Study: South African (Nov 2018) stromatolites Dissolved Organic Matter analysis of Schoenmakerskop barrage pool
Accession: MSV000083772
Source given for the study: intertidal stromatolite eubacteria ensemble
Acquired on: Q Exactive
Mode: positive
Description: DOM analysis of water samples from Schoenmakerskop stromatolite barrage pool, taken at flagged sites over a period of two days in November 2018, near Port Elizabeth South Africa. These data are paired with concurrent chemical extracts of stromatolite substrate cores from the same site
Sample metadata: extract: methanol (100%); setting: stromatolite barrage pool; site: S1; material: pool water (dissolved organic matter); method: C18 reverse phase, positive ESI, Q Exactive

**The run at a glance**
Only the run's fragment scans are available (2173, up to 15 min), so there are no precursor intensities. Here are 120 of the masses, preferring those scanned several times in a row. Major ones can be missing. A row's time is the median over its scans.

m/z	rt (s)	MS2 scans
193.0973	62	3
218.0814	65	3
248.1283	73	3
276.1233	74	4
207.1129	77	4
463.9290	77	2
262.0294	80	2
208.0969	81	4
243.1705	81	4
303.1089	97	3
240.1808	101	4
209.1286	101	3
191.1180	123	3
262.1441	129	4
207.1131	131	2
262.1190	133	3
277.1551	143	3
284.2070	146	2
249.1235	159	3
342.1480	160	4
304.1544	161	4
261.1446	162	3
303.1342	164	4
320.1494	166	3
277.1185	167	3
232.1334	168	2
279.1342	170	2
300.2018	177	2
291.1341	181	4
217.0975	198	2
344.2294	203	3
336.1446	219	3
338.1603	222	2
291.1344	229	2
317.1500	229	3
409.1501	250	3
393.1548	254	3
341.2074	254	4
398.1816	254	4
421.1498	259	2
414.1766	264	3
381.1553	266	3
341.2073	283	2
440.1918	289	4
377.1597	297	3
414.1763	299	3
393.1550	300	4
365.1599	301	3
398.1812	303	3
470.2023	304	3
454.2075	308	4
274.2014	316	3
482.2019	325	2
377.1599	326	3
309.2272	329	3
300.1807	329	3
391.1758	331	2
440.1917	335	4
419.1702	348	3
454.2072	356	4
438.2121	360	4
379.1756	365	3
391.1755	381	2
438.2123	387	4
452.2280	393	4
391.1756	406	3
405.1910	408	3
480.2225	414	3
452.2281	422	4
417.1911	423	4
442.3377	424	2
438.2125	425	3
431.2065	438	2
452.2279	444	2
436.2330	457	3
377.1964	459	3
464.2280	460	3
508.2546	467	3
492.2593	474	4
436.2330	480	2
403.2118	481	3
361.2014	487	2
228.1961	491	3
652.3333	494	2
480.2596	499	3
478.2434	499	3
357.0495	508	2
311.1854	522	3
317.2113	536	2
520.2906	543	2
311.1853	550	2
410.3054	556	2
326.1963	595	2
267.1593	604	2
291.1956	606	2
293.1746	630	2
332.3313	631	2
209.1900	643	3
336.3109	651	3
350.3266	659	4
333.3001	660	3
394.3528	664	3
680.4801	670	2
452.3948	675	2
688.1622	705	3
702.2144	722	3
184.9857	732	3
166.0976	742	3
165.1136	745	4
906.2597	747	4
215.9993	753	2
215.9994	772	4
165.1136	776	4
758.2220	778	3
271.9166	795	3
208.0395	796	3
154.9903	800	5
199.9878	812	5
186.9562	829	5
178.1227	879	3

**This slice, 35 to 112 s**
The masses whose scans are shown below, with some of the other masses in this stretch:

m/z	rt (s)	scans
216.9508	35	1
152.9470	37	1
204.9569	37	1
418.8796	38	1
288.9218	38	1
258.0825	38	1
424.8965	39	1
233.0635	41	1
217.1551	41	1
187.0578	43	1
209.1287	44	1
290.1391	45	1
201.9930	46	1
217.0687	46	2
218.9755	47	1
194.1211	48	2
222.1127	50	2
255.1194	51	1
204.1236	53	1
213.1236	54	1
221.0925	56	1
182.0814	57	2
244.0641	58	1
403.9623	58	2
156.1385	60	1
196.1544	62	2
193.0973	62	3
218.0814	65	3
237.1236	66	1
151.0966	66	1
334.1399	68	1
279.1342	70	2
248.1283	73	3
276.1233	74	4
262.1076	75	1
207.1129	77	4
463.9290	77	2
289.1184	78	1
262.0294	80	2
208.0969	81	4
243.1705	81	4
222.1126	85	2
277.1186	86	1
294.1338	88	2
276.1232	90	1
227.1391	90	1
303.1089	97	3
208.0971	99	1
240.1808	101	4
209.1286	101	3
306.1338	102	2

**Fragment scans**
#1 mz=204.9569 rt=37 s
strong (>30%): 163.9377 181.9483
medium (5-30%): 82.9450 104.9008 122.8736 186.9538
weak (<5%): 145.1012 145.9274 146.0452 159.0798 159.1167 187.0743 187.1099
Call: Likely inorganic or metal-containing ion. A better scan would help confirm this. Confidence 0.78.

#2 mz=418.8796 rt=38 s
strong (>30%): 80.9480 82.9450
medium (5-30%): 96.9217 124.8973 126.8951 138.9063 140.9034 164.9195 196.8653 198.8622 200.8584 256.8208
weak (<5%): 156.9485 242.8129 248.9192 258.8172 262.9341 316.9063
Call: Likely inorganic or metal-containing ion. Confidence 0.80.

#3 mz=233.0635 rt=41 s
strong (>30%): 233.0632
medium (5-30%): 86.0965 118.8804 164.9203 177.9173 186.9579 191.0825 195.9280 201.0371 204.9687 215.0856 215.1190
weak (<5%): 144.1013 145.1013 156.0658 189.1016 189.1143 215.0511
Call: Losses from the precursor: CH4O to 201.0371. Low-mass fragments fit 156.0658 C7H10NO3+, 145.1013 C11H13+.

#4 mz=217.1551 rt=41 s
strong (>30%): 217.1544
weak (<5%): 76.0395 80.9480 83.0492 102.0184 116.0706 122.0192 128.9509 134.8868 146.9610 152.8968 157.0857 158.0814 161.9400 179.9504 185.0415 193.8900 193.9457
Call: Losses from the precursor: C3H9N to 158.0814. Low-mass fragments fit 158.0814 C7H12NO3+, 157.0857 C8H13O3+, 116.0706 C5H10NO2+, 102.0184 C3H4NO3+, 83.0492 C5H7O+, 76.0395 C2H6NO2+.

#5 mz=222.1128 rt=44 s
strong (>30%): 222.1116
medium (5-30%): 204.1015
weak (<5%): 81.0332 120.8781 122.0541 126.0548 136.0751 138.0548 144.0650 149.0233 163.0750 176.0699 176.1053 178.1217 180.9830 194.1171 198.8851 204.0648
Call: Composition C12H16NO3+; not identified further. Confidence 0.98.
Structure candidates for C12H15NO3 [M+H]+, most likely first: Butylone, CCC(NC)C(=O)c1ccc2c(c1)OCO2 (10%); other (90%)
Peak formulas, by exact mass: 222.1116 precursor; 204.1015 C12H14NO2+ (H2O lost); 194.1171 C11H16NO2+ (CO lost); 178.1217 C11H16NO+ (CO2 lost); 176.0699 C10H10NO2+ (C2H6O lost); 163.0750 C10H11O2+ (C2H5NO lost); 149.0233 C8H5O3+ (C4H11N lost); 144.0650 C6H10NO3+ (C6H6 lost); 138.0548 C7H8NO2+ (C5H8O lost); 136.0751 C8H10NO+ (C4H6O2 lost); 126.0548 C6H8NO2+ (C6H8O lost); 81.0332 C5H5O+

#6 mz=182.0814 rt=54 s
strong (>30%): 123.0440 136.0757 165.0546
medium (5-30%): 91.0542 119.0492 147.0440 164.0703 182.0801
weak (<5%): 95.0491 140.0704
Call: Level 2: Tyrosine | C9H11NO3 | [M+H]+ | NC(Cc1ccc(O)cc1)C(=O)O.
Peak formulas, by exact mass: 182.0801 precursor; 165.0546 C9H9O3+ (NH3 lost); 147.0440 C9H7O2+ (H2O + NH3 lost); 136.0757 C8H10NO+ (CH2O2 lost); 123.0440 C7H7O2+ (C2H5NO lost); 119.0492 C8H7O+ (CH5NO2 lost); 95.0491 C6H7O+ (C3H5NO2 lost); 91.0542 C7H7+ (C2H5NO3 lost)

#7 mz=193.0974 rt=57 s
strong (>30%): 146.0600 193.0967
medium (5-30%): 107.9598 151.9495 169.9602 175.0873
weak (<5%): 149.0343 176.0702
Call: Composition C10H13N2O2+; not identified further. Confidence 0.99.
Peak formulas, by exact mass: 193.0967 precursor; 175.0873 C10H11N2O+ (H2O lost); 146.0600 C9H8NO+ (CH5NO lost)

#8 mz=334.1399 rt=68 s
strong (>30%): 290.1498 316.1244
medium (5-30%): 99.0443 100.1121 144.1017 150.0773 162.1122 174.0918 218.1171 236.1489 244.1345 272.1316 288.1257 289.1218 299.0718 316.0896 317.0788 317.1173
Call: C16H20N3O5+; most likely C16H19N3O5 as [M+H]+. No structure assigned.

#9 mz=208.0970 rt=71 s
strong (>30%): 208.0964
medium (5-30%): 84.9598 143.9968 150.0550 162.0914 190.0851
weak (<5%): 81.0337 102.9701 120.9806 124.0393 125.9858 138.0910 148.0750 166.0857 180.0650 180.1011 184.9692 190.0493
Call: Composition C11H14NO3+; not identified further. Confidence 0.98.
Peak formulas, by exact mass: 208.0964 precursor; 180.1011 C10H14NO2+ (CO lost); 180.0650 C9H10NO3+ (C2H4 lost); 166.0857 C9H12NO2+ (C2H2O lost); 162.0914 C10H12NO+ (CH2O2 lost); 150.0550 C8H8NO2+ (C3H6O lost); 148.0750 C9H10NO+ (C2H4O2 lost); 138.0910 C8H12NO+ (C3H2O2 lost); 124.0393 C6H6NO2+ (C5H8O lost); 81.0337 C5H5O+

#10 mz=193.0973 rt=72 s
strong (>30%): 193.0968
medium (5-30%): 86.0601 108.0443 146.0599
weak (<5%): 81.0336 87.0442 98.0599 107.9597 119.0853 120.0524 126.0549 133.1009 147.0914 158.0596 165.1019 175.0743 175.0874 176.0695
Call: Composition C10H13N2O2+; not identified further. Confidence 0.97.
Peak formulas, by exact mass: 193.0968 precursor; 175.0874 C10H11N2O+ (H2O lost); 165.1019 C9H13N2O+ (CO lost); 158.0596 C10H8NO+ (H2O + NH3 lost); 147.0914 C9H11N2+ (CH2O2 lost); 146.0599 C9H8NO+ (CH5NO lost); 126.0549 C6H8NO2+ (C4H5N lost); 119.0853 C9H11+ (CH2N2O2 lost); 108.0443 C6H6NO+ (C4H7NO lost); 98.0599 C5H8NO+ (C5H5NO lost); 87.0442 C4H7O2+; 86.0601 C4H8NO+; 81.0336 C5H5O+

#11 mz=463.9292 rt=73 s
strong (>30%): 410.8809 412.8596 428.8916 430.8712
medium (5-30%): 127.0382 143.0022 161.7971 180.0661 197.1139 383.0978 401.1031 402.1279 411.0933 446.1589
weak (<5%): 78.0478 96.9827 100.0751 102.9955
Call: Likely inorganic or metal-containing ion. Confidence 0.80.

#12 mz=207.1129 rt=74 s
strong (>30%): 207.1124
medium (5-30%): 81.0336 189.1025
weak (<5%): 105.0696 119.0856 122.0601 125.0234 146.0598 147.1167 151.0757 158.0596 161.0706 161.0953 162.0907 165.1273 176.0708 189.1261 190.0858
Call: Composition C11H15N2O2+; not identified further. Confidence 0.98.
Peak formulas, by exact mass: 207.1124 precursor; 190.0858 C11H12NO2+ (NH3 lost); 189.1025 C11H13N2O+ (H2O lost); 176.0708 C10H10NO2+ (CH5N lost); 162.0907 C10H12NO+ (CH3NO lost); 161.0706 C9H9N2O+ (C2H6O lost); 158.0596 C10H8NO+; 151.0757 C9H11O2+ (C2H4N2 lost); 146.0598 C9H8NO+ (C2H7NO lost); 122.0601 C7H8NO+ (C4H7NO lost); 119.0856 C9H11+ (C2H4N2O2 lost); 105.0696 C8H9+; 81.0336 C5H5O+

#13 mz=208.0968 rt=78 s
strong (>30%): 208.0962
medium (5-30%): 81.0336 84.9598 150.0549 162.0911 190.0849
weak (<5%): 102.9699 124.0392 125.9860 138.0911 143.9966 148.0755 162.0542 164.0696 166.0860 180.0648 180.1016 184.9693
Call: Composition C11H14NO3+; not identified further. Confidence 0.98.
Peak formulas, by exact mass: 208.0962 precursor; 180.1016 C10H14NO2+ (CO lost); 180.0648 C9H10NO3+ (C2H4 lost); 166.0860 C9H12NO2+ (C2H2O lost); 164.0696 C9H10NO2+ (C2H4O lost); 162.0911 C10H12NO+ (CH2O2 lost); 162.0542 C9H8NO2+ (C2H6O lost); 150.0549 C8H8NO2+ (C3H6O lost); 148.0755 C9H10NO+ (C2H4O2 lost); 138.0911 C8H12NO+ (C3H2O2 lost); 124.0392 C6H6NO2+ (C5H8O lost); 81.0336 C5H5O+

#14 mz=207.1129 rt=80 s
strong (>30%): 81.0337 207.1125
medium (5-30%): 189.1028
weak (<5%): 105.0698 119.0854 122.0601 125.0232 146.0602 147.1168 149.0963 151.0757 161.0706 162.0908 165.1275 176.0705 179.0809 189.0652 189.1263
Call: Composition C11H15N2O2+; not identified further. Confidence 0.98.
Peak formulas, by exact mass: 207.1125 precursor; 189.1028 C11H13N2O+ (H2O lost); 179.0809 C9H11N2O2+ (C2H4 lost); 176.0705 C10H10NO2+ (CH5N lost); 162.0908 C10H12NO+ (CH3NO lost); 161.0706 C9H9N2O+ (C2H6O lost); 151.0757 C9H11O2+ (C2H4N2 lost); 149.0963 C10H13O+ (CH2N2O lost); 146.0602 C9H8NO+ (C2H7NO lost); 122.0601 C7H8NO+ (C4H7NO lost); 119.0854 C9H11+ (C2H4N2O2 lost); 105.0698 C8H9+; 81.0337 C5H5O+

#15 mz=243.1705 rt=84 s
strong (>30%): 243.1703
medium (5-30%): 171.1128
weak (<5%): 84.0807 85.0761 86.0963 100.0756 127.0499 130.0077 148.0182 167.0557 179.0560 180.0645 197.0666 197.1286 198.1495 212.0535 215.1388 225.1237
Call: Composition C12H23N2O3+; not identified further. This ion alone may not settle the call. Confidence 0.94.
Peak formulas, by exact mass: 243.1703 precursor; 215.1388 C10H19N2O3+ (C2H4 lost); 198.1495 C11H20NO2+ (CH3NO lost); 197.1286 C10H17N2O2+ (C2H6O lost); 171.1128 C8H15N2O2+ (C4H8O lost); 127.0499 C5H7N2O2+; 100.0756 C5H10NO+; 86.0963 C5H12N+; 85.0761 C4H9N2+; 84.0807 C5H10N+

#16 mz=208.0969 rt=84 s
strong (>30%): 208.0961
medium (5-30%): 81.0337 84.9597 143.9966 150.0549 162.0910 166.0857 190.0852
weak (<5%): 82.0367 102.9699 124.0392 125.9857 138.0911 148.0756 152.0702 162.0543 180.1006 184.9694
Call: Composition C11H14NO3+; not identified further. Confidence 0.98.
Peak formulas, by exact mass: 208.0961 precursor; 166.0857 C9H12NO2+ (C2H2O lost); 162.0910 C10H12NO+ (CH2O2 lost); 162.0543 C9H8NO2+ (C2H6O lost); 152.0702 C8H10NO2+ (C3H4O lost); 150.0549 C8H8NO2+ (C3H6O lost); 148.0756 C9H10NO+ (C2H4O2 lost); 138.0911 C8H12NO+ (C3H2O2 lost); 124.0392 C6H6NO2+ (C5H8O lost); 81.0337 C5H5O+

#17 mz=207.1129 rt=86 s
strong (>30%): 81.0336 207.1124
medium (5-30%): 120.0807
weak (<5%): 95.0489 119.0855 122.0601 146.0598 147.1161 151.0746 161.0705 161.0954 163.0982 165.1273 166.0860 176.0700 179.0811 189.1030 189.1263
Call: Composition C11H15N2O2+; not identified further. Confidence 0.98.
Peak formulas, by exact mass: 207.1124 precursor; 189.1030 C11H13N2O+ (H2O lost); 179.0811 C9H11N2O2+ (C2H4 lost); 176.0700 C10H10NO2+ (CH5N lost); 166.0860 C9H12NO2+ (C2H3N lost); 161.0705 C9H9N2O+ (C2H6O lost); 151.0746 C9H11O2+ (C2H4N2 lost); 146.0598 C9H8NO+ (C2H7NO lost); 122.0601 C7H8NO+ (C4H7NO lost); 120.0807 C8H10N+ (C3H5NO2 lost); 119.0855 C9H11+ (C2H4N2O2 lost); 95.0489 C6H7O+; 81.0336 C5H5O+

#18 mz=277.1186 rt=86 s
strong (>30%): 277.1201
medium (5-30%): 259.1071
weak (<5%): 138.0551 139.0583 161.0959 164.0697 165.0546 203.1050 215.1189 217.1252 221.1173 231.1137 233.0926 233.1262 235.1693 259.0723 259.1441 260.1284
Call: Losses from the precursor: H2O to 259.1071, CH2O2 to 231.1137. Low-mass fragments fit 138.0551 C7H8NO2+.

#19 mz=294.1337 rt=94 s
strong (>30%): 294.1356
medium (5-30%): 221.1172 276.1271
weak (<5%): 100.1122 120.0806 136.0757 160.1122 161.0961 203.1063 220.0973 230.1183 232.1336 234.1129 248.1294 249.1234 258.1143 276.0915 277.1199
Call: Losses from the precursor: C2H4O2 to 234.1129, CH2O2 + H2O to 230.1183. Low-mass fragments fit 160.1122 C11H14N+, 136.0757 C8H10NO+, 120.0806 C8H10N+, 100.1122 C6H14N+. Commonly read as 136.0757 (tyrosine immonium), 120.0806 (phenylalanine immonium), though other structures fit.

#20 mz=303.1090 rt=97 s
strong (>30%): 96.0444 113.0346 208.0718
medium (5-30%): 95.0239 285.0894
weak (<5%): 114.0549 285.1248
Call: Ion C14H15N4O4+; neutral C14H14N4O4, RDBE 10; structure open.
Peak formulas, by exact mass: 208.0718 C9H10N3O3+ (C5H5NO lost); 113.0346 C4H5N2O2+; 96.0444 C5H6NO+; 95.0239 C4H3N2O+

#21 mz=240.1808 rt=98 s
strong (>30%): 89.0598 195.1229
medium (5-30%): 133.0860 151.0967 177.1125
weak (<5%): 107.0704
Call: C10H26NO5+; most likely C10H22O5 as [M+NH4]+. No structure assigned. Confidence 0.94.
Structure candidates for C10H22O5 [M+NH4]+, most likely first: 3,6,9,12-Tetraoxatetradecan-1-ol, CCOCCOCCOCCOCCO (43%); other (57%)
Peak formulas, by exact mass: 195.1229 C8H19O5+ (C2H7N lost); 177.1125 C8H17O4+; 151.0967 C6H15O4+ (C4H11NO lost); 107.0704 C4H11O3+; 89.0598 C4H9O2+

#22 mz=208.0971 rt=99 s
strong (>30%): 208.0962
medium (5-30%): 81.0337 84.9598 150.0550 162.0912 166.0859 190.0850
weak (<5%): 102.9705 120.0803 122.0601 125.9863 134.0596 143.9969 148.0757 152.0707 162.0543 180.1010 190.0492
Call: Composition C11H14NO3+; not identified further. Confidence 0.98.
Peak formulas, by exact mass: 208.0962 precursor; 180.1010 C10H14NO2+ (CO lost); 166.0859 C9H12NO2+ (C2H2O lost); 162.0912 C10H12NO+ (CH2O2 lost); 162.0543 C9H8NO2+ (C2H6O lost); 152.0707 C8H10NO2+ (C3H4O lost); 150.0550 C8H8NO2+ (C3H6O lost); 148.0757 C9H10NO+ (C2H4O2 lost); 134.0596 C8H8NO+ (C3H6O2 lost); 122.0601 C7H8NO+ (C4H6O2 lost); 120.0803 C8H10N+ (C3H4O3 lost); 81.0337 C5H5O+

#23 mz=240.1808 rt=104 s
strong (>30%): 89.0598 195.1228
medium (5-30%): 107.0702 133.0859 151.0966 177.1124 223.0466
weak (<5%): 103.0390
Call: C10H26NO5+; most likely C10H22O5 as [M+NH4]+. No structure assigned. Confidence 0.94.
Structure candidates for C10H22O5 [M+NH4]+, most likely first: 3,6,9,12-Tetraoxatetradecan-1-ol, CCOCCOCCOCCOCCO (43%); other (57%)
Peak formulas, by exact mass: 195.1228 C8H19O5+ (C2H7N lost); 177.1124 C8H17O4+; 151.0966 C6H15O4+ (C4H11NO lost); 107.0702 C4H11O3+; 103.0390 C4H7O3+; 89.0598 C4H9O2+

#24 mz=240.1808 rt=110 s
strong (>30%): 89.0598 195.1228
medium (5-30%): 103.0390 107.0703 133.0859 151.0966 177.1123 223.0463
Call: C10H26NO5+; most likely C10H22O5 as [M+NH4]+. No structure assigned. Confidence 0.94. Class: Organooxygen compounds.
Structure candidates for C10H22O5 [M+NH4]+, most likely first: 3,6,9,12-Tetraoxatetradecan-1-ol, CCOCCOCCOCCOCCO (43%); other (57%)
Peak formulas, by exact mass: 195.1228 C8H19O5+ (C2H7N lost); 177.1123 C8H17O4+; 151.0966 C6H15O4+ (C4H11NO lost); 107.0703 C4H11O3+; 103.0390 C4H7O3+; 89.0598 C4H9O2+

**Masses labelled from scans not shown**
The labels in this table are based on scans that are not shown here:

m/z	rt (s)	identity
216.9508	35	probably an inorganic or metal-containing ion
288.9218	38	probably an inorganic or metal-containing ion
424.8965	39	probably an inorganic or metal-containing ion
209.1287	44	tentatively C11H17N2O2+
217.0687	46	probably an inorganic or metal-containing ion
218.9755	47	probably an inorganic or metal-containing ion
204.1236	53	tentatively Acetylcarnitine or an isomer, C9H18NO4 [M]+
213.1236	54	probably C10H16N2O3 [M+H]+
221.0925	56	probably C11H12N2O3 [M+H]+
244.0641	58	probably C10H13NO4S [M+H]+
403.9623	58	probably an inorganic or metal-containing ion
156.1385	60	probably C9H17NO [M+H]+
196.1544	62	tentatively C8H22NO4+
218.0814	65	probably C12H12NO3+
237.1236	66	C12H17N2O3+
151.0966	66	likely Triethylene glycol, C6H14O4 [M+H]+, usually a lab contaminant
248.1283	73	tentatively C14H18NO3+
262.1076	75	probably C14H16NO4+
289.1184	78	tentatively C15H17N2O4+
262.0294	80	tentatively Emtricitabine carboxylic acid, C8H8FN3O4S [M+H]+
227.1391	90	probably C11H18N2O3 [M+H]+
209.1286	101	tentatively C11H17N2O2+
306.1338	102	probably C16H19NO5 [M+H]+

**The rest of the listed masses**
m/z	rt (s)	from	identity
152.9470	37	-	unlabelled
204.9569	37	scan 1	probably an inorganic or metal-containing ion
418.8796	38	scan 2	probably an inorganic or metal-containing ion
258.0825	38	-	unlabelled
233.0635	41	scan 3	unlabelled
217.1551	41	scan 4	unlabelled
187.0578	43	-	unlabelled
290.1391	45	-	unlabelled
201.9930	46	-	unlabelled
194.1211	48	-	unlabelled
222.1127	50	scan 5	C12H16NO3+
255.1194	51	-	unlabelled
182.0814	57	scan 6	putatively Tyrosine, C9H11NO3 [M+H]+
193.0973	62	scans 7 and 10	C10H13N2O2+
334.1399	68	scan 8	probably C16H19N3O5 [M+H]+
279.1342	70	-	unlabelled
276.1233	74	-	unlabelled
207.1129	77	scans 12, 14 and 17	C11H15N2O2+
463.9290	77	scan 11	probably an inorganic or metal-containing ion
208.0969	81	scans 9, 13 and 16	C11H14NO3+
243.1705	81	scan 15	probably C12H23N2O3+
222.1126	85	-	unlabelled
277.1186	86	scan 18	unlabelled
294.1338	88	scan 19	unlabelled
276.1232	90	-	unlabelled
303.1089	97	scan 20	C14H15N4O4+
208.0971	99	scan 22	C11H14NO3+
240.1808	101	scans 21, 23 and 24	probably C10H22O5 [M+NH4]+